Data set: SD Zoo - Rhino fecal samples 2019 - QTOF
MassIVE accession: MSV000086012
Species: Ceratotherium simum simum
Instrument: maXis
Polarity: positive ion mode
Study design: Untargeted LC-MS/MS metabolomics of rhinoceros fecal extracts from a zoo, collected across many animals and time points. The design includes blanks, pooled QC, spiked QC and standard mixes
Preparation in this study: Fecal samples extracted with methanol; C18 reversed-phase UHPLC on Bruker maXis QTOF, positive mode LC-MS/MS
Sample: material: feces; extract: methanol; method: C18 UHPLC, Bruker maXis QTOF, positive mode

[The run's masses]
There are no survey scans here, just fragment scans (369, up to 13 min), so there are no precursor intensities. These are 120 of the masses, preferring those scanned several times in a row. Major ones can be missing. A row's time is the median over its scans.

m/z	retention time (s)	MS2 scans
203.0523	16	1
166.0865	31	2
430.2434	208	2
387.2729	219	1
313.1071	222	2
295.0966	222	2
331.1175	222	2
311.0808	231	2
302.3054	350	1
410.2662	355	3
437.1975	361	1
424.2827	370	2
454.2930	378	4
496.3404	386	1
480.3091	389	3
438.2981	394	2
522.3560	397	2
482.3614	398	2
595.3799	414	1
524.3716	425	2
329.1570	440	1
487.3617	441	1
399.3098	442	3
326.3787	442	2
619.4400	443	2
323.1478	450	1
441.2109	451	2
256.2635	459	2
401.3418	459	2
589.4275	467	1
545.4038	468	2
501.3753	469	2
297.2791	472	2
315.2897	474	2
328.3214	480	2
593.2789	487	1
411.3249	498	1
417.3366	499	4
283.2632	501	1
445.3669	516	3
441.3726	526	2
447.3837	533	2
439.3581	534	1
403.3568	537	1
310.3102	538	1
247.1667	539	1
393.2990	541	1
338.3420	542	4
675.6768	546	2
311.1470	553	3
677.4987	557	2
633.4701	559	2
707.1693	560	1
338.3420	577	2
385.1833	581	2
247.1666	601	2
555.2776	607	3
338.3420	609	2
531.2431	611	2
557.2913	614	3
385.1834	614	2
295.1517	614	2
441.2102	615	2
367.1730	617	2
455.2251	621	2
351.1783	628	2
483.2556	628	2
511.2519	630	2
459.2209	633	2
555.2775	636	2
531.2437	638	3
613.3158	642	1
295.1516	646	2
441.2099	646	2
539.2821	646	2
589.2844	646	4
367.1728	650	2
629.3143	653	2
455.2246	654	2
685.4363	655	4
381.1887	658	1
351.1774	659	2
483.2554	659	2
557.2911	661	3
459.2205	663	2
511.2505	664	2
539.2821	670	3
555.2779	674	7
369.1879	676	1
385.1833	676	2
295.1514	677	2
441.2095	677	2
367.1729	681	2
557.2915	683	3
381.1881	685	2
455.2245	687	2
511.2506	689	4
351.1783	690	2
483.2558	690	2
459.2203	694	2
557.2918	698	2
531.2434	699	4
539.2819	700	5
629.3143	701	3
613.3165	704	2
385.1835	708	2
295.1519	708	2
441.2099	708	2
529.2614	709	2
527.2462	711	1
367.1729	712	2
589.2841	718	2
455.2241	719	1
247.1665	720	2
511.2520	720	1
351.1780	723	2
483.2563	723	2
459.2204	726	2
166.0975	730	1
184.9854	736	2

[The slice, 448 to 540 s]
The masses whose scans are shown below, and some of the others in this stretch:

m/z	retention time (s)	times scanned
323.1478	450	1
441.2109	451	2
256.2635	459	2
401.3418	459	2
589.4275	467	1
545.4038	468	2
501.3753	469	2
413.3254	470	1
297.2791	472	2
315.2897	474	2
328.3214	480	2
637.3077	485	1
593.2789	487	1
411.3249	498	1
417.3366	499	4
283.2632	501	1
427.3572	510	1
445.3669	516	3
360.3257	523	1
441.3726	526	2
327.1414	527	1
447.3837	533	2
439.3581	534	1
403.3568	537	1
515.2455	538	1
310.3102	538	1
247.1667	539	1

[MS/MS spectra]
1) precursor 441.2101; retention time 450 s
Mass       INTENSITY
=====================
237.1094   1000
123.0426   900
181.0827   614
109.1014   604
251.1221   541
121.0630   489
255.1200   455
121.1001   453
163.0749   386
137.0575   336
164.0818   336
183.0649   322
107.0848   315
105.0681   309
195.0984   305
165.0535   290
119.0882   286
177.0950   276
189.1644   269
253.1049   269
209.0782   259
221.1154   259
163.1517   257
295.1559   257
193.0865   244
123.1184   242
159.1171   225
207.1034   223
C20H34NaO9+; most likely C20H34O9 as [M+Na]+. No structure assigned. A better scan would help confirm this. (p = 0.80).
Peak assignments:
253.1049 = C11H18NaO5+ loss of C9H16O4
221.1154 = C11H18NaO3+
189.1644 = C14H21+
163.0749 = C10H11O2+
159.1171 = C12H15+
109.1014 = C8H13+
107.0848 = C8H11+

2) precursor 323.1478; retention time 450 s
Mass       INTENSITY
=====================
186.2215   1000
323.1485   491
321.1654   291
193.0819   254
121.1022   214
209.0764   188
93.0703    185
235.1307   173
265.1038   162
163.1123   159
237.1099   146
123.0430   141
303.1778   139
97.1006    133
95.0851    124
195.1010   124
Best ion formula, uncertain: C16H20N4NaO2+.

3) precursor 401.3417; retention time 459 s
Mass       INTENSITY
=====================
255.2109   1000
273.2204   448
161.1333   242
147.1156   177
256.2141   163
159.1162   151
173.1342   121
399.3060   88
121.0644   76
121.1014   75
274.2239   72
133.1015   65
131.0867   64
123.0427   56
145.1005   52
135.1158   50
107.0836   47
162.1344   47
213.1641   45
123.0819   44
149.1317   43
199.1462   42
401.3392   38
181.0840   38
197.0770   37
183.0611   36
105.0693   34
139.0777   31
Ranked ion formulas (unconfirmed): C27H45O2+, score 0.63. If C27H45O2+: assigned ions: 273.2204 C19H29O+, 255.2109 C19H27+, 213.1641 C16H21+, 161.1333 C12H17+, 159.1162 C12H15+, 149.1317 C11H17+, 145.1005 C11H13+, 135.1158 C10H15+, 133.1015 C10H13+, 121.1014 C9H13+.

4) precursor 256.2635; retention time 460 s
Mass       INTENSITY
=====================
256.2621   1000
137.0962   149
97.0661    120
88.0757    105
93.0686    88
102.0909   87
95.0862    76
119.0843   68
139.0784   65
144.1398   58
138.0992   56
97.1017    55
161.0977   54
C16H34NO+; most likely C16H33NO as [M+H]+. No structure assigned.

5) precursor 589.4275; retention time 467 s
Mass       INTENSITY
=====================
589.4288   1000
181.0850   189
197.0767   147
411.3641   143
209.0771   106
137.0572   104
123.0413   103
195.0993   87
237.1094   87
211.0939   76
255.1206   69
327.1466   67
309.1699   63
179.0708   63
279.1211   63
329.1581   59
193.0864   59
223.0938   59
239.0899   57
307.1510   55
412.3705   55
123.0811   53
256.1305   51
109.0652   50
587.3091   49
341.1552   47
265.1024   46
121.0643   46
Low-mass fragments fit 109.0652 C7H9O+.

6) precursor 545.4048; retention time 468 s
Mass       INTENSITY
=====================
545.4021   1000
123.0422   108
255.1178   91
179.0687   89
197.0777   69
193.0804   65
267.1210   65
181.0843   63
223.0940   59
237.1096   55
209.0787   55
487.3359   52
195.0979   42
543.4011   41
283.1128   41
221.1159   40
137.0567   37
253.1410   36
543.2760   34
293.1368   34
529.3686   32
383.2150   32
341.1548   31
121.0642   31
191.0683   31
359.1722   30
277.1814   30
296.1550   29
No confident match or formula.

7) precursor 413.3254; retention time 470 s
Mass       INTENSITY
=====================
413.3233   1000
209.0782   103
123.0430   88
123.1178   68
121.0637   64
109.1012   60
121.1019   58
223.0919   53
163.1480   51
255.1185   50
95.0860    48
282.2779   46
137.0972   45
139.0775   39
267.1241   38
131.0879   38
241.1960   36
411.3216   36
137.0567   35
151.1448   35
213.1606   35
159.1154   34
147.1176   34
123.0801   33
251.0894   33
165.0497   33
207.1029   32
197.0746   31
Low-mass fragments fit 163.1480 C12H19+, 123.0801 C8H11O+, 109.1012 C8H13+, 95.0860 C7H11+.

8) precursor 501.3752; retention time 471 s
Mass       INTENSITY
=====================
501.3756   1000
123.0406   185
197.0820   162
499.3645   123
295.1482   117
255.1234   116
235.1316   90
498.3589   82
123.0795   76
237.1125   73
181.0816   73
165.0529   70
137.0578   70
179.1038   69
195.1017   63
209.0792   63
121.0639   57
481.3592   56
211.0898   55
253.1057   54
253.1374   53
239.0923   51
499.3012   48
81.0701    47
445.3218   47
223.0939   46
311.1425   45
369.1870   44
Low-mass fragments fit 81.0701 C6H9+.

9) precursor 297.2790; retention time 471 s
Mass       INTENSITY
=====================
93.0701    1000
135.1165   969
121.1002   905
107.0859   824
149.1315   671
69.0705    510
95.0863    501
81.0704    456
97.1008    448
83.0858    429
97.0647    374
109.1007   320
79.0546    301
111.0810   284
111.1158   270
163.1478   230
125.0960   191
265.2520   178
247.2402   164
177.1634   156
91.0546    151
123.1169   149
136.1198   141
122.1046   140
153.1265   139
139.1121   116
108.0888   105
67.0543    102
C19H37O2+; most likely C19H36O2 as [M+H]+. No structure assigned. (p = 0.82).
Peak assignments:
265.2520 = C18H33O+ loss of CH4O
163.1478 = C12H19+
153.1265 = C10H17O+ loss of C9H20O
149.1315 = C11H17+
139.1121 = C9H15O+ loss of C10H22O
135.1165 = C10H15+
125.0960 = C8H13O+ loss of C11H24O
123.1169 = C9H15+ loss of C10H22O2
121.1002 = C9H13+
111.1158 = C8H15+ loss of C11H22O2
111.0810 = C7H11O+ loss of C12H26O
109.1007 = C8H13+ loss of C11H24O2
107.0859 = C8H11+
97.1008 = C7H13+
97.0647 = C6H9O+
95.0863 = C7H11+
93.0701 = C7H9+
91.0546 = C7H7+
83.0858 = C6H11+
81.0704 = C6H9+
79.0546 = C6H7+
69.0705 = C5H9+
67.0543 = C5H7+

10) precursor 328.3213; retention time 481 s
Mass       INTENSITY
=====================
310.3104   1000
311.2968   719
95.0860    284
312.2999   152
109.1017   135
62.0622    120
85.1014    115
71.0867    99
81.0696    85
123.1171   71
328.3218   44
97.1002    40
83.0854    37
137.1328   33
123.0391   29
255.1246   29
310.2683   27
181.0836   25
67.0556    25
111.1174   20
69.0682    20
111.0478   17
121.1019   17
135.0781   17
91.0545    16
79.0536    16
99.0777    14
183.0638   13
Tentatively NAE 18:0, CCCCCCCCCCCCCCCCCC(=O)NCCO or a related isomer (C20H41NO2, [M+H]+). (p = 0.58). Class: Organonitrogen compounds.
Peak assignments:
328.3218 = precursor
310.3104 = C20H40NO+ loss of H2O
123.1171 = C9H15+
109.1017 = C8H13+
95.0860 = C7H11+
85.1014 = C6H13+
81.0696 = C6H9+

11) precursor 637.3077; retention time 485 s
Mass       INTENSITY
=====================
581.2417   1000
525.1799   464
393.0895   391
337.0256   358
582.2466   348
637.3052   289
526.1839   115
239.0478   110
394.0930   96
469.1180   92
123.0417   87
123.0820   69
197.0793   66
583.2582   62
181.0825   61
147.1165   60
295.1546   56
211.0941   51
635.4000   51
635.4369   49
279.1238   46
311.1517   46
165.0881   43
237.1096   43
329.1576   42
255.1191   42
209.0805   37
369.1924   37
Best ion formula, uncertain: C33H51O8P2+. (p = 0.58).
Chance of each structure for C33H50O8P2 [M+H]+:
CC(C)(C)c1ccc(OP2(=O)OCC3(CO2)COP(=O)(Oc2ccc(C(C)(C)C)cc2C(C)(C)C)OC3)c(C(C)(C)C)c1: 0.47
none of these: 0.53
Peak assignments:
637.3052 = precursor
583.2582 = C29H45O8P2+ loss of C4H6
581.2417 = C29H43O8P2+ loss of C4H8
525.1799 = C25H35O8P2+ loss of C8H16
469.1180 = C21H27O8P2+ loss of C12H24
337.0256 = C18H10O5P+
147.1165 = C11H15+

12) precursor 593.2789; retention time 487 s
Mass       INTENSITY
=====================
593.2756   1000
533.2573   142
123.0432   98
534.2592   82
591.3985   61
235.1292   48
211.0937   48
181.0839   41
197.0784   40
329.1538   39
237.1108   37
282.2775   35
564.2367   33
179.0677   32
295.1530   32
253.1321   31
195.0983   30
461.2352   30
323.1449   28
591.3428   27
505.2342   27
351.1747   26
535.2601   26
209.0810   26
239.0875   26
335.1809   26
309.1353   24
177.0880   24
Neutral losses: C2H4O2 to 533.2573, C5H8O4 to 461.2352.

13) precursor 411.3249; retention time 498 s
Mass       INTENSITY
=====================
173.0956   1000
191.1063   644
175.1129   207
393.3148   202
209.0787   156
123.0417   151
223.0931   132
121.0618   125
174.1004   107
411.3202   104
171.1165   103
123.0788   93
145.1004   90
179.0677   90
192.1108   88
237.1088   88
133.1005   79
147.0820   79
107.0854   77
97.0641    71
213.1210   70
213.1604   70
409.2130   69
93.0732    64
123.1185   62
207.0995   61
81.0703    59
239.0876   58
C28H43O2+; most likely C28H42O2 as [M+H]+. No structure assigned. (p = 0.79). Class: Steroids and steroid derivatives.
Chance of each structure:
C=C(CCC(C)C1CCC2C3=C(CCC21C)C1(C)CCC(O)CC1=CC3=O)C(C)C as [M+H]+ (in silico): 0.13
Ergosterol peroxide, CC(C)C(C)C=CC(C)C1CCC2C1(C)CCC1C23C=CC2(CC(O)CCC12C)OO3 as [M+H-H2O]+: 0.07
none of these: 0.80
Peak assignments:
393.3148 = C28H41O+ loss of H2O
191.1063 = C12H15O2+
173.0956 = C12H13O+
171.1165 = C13H15+
145.1004 = C11H13+
133.1005 = C10H13+
107.0854 = C8H11+
97.0641 = C6H9O+
81.0703 = C6H9+

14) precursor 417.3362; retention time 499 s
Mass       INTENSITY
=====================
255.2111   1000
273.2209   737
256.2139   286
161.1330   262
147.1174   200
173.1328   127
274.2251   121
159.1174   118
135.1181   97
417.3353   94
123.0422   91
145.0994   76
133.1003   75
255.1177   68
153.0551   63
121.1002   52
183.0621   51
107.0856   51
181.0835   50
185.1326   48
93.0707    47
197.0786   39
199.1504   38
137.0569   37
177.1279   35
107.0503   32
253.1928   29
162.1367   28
Tentatively Tigogenin, CC1CCC2(OC1)OC1CC3C4CCC5CC(O)CCC5(C)C4CCC3(C)C1C2C (C27H44O3, [M+H]+). (p = 0.55).
Chance of each structure for C27H44O3 [M+H]+:
Tigogenin, CC1CCC2(OC1)OC1CC3C4CCC5CC(O)CCC5(C)C4CCC3(C)C1C2C: 0.55
CC1CCC2(OC1)OC1CC3C4CCC5CCC(O)CC5(C)C4CCC3(C)C1C2C: 0.09
CC1=C(CCC(C)CO)OC2CC3C4CCC5CC(O)CCC5(C)C4CCC3(C)C12: 0.03
none of these: 0.33
Peak assignments:
417.3353 = precursor
273.2209 = C19H29O+ loss of C8H16O2
255.2111 = C19H27+ loss of C8H18O3
185.1326 = C14H17+
173.1328 = C13H17+
161.1330 = C12H17+
159.1174 = C12H15+
153.0551 = C8H9O3+
147.1174 = C11H15+
133.1003 = C10H13+
121.1002 = C9H13+
107.0856 = C8H11+
93.0707 = C7H9+

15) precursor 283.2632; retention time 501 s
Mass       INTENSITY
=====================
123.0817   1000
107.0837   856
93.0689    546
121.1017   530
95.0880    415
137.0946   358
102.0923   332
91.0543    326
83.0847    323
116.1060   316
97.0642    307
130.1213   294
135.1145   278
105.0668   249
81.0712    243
C18H35O2+; most likely C18H34O2 as [M+H]+. No structure assigned.

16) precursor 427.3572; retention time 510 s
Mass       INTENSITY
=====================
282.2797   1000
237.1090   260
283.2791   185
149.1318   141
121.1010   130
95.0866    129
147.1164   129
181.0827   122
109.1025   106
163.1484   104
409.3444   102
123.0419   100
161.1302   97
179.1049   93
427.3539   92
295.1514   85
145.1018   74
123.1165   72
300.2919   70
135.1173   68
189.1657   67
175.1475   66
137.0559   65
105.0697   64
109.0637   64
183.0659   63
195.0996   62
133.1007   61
Best ion formula, uncertain: C29H47O2+. Another ion of the same compound would help confirm this. Some main peaks are unassigned, so the spectrum may be mixed.

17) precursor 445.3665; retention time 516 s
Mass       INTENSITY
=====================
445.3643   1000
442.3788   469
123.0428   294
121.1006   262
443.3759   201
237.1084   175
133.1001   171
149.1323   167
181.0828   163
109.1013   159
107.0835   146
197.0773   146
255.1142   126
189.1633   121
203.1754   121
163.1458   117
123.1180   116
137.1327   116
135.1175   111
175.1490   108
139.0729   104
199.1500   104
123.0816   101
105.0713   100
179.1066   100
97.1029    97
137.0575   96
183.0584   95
Low-mass fragments fit 149.1323 C11H17+, 137.1327 C10H17+, 121.1006 C9H13+, 109.1013 C8H13+.

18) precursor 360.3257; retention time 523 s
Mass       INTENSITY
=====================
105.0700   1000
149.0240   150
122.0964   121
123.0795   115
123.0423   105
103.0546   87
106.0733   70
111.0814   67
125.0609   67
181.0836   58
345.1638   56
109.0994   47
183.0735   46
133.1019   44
The ion is C24H42NO+. A better scan would help confirm this. (p = 0.97).
Peak assignments:
133.1019 = C10H13+
123.0795 = C8H11O+
122.0964 = C8H12N+
111.0814 = C7H11O+
105.0700 = C8H9+
103.0546 = C8H7+

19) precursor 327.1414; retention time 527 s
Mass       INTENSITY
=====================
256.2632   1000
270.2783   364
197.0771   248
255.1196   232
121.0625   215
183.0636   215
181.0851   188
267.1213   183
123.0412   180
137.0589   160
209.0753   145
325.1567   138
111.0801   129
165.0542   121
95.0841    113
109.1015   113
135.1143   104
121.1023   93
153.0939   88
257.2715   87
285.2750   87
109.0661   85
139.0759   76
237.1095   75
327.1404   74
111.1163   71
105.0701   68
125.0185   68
Best ion formula, uncertain: C14H24NaO7+. This spectrum alone may not be enough to confirm it.

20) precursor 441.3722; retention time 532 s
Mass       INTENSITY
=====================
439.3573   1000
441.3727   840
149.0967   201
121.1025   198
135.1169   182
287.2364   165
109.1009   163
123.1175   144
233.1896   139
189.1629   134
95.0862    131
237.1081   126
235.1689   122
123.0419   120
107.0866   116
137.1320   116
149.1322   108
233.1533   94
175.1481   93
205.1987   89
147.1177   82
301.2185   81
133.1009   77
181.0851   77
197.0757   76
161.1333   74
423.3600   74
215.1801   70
C30H49O2+; most likely C30H48O2 as [M+H]+. No structure assigned. (p = 0.93).
Peak assignments:
441.3727 = precursor
287.2364 = C20H31O+ loss of C10H18O
235.1689 = C15H23O2+
233.1896 = C16H25O+
233.1533 = C15H21O2+
215.1801 = C16H23+
189.1629 = C14H21+
175.1481 = C13H19+
161.1333 = C12H17+
149.1322 = C11H17+
149.0967 = C10H13O+
147.1177 = C11H15+
137.1320 = C10H17+
135.1169 = C10H15+
133.1009 = C10H13+
123.1175 = C9H15+
109.1009 = C8H13+
95.0862 = C7H11+

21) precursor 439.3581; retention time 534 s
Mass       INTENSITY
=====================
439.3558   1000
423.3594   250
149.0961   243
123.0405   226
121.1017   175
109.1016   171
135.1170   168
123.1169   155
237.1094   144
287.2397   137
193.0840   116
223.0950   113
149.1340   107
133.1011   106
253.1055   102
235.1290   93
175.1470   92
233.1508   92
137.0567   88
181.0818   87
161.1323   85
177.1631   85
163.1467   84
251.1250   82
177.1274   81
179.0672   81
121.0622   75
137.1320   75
The ion is C30H47O2+. A better scan would help confirm this.

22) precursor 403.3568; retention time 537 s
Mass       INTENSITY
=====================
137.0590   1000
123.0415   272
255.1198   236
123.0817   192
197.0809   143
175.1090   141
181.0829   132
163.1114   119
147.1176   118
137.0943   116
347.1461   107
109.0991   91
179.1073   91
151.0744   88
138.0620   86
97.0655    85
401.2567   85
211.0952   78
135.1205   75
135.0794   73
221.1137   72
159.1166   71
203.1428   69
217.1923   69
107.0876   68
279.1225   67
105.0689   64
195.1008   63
C27H47O2+; most likely C27H46O2 as [M+H]+. No structure assigned.

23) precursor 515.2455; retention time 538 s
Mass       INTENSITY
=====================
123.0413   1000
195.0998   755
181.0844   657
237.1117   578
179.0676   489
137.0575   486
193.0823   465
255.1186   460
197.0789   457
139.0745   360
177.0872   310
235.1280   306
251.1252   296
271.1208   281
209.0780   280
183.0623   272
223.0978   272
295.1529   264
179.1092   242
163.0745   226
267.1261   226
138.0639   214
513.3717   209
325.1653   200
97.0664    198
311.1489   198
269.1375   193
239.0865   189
Best ion formula, uncertain: C21H35N6O9+. This spectrum alone may not be enough to confirm it. (p = 0.76).
Peak assignments:
311.1489 = C16H23O6+
271.1208 = C16H17NO3+•
269.1375 = C14H21O5+
251.1252 = C10H15N6O2+
239.0865 = C7H15N2O7+
163.0745 = C10H11O2+
139.0745 = C8H11O2+

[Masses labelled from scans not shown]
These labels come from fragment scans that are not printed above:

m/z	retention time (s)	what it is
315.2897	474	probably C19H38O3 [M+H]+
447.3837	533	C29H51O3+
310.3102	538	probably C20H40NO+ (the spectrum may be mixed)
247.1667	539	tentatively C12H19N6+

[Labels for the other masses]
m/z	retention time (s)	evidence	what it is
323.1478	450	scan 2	tentatively C16H20N4NaO2+
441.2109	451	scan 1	probably C20H34O9 [M+Na]+
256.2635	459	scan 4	probably C16H33NO [M+H]+
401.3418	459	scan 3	unassigned
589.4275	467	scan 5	unassigned
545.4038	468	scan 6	unassigned
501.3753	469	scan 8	unassigned
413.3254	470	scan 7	unassigned
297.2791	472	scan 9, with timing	probably [M+H-H2O]+ of the molecule that gives 315.2897 (C19H38O3)
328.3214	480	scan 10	tentatively NAE 18:0 or an isomer, C20H41NO2 [M+H]+
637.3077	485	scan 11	tentatively C33H51O8P2+
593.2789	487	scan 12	unassigned
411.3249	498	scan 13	probably C28H42O2 [M+H]+
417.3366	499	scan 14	tentatively Tigogenin, C27H44O3 [M+H]+
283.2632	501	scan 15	probably C18H34O2 [M+H]+
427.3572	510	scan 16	tentatively C29H47O2+ (the spectrum may be mixed)
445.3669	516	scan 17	unassigned
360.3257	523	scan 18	probably C24H42NO+
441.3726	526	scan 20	probably C30H48O2 [M+H]+
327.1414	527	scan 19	tentatively C14H24NaO7+
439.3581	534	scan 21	probably C30H47O2+
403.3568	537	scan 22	probably C27H46O2 [M+H]+
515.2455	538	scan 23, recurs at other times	tentatively C21H35N6O9+ (perhaps background, or a peak's tail)

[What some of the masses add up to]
- At 474 s, 2 masses probably come from one molecule, C19H38O3: 315.2897 [M+H]+ and 297.2791 [M+H-H2O]+.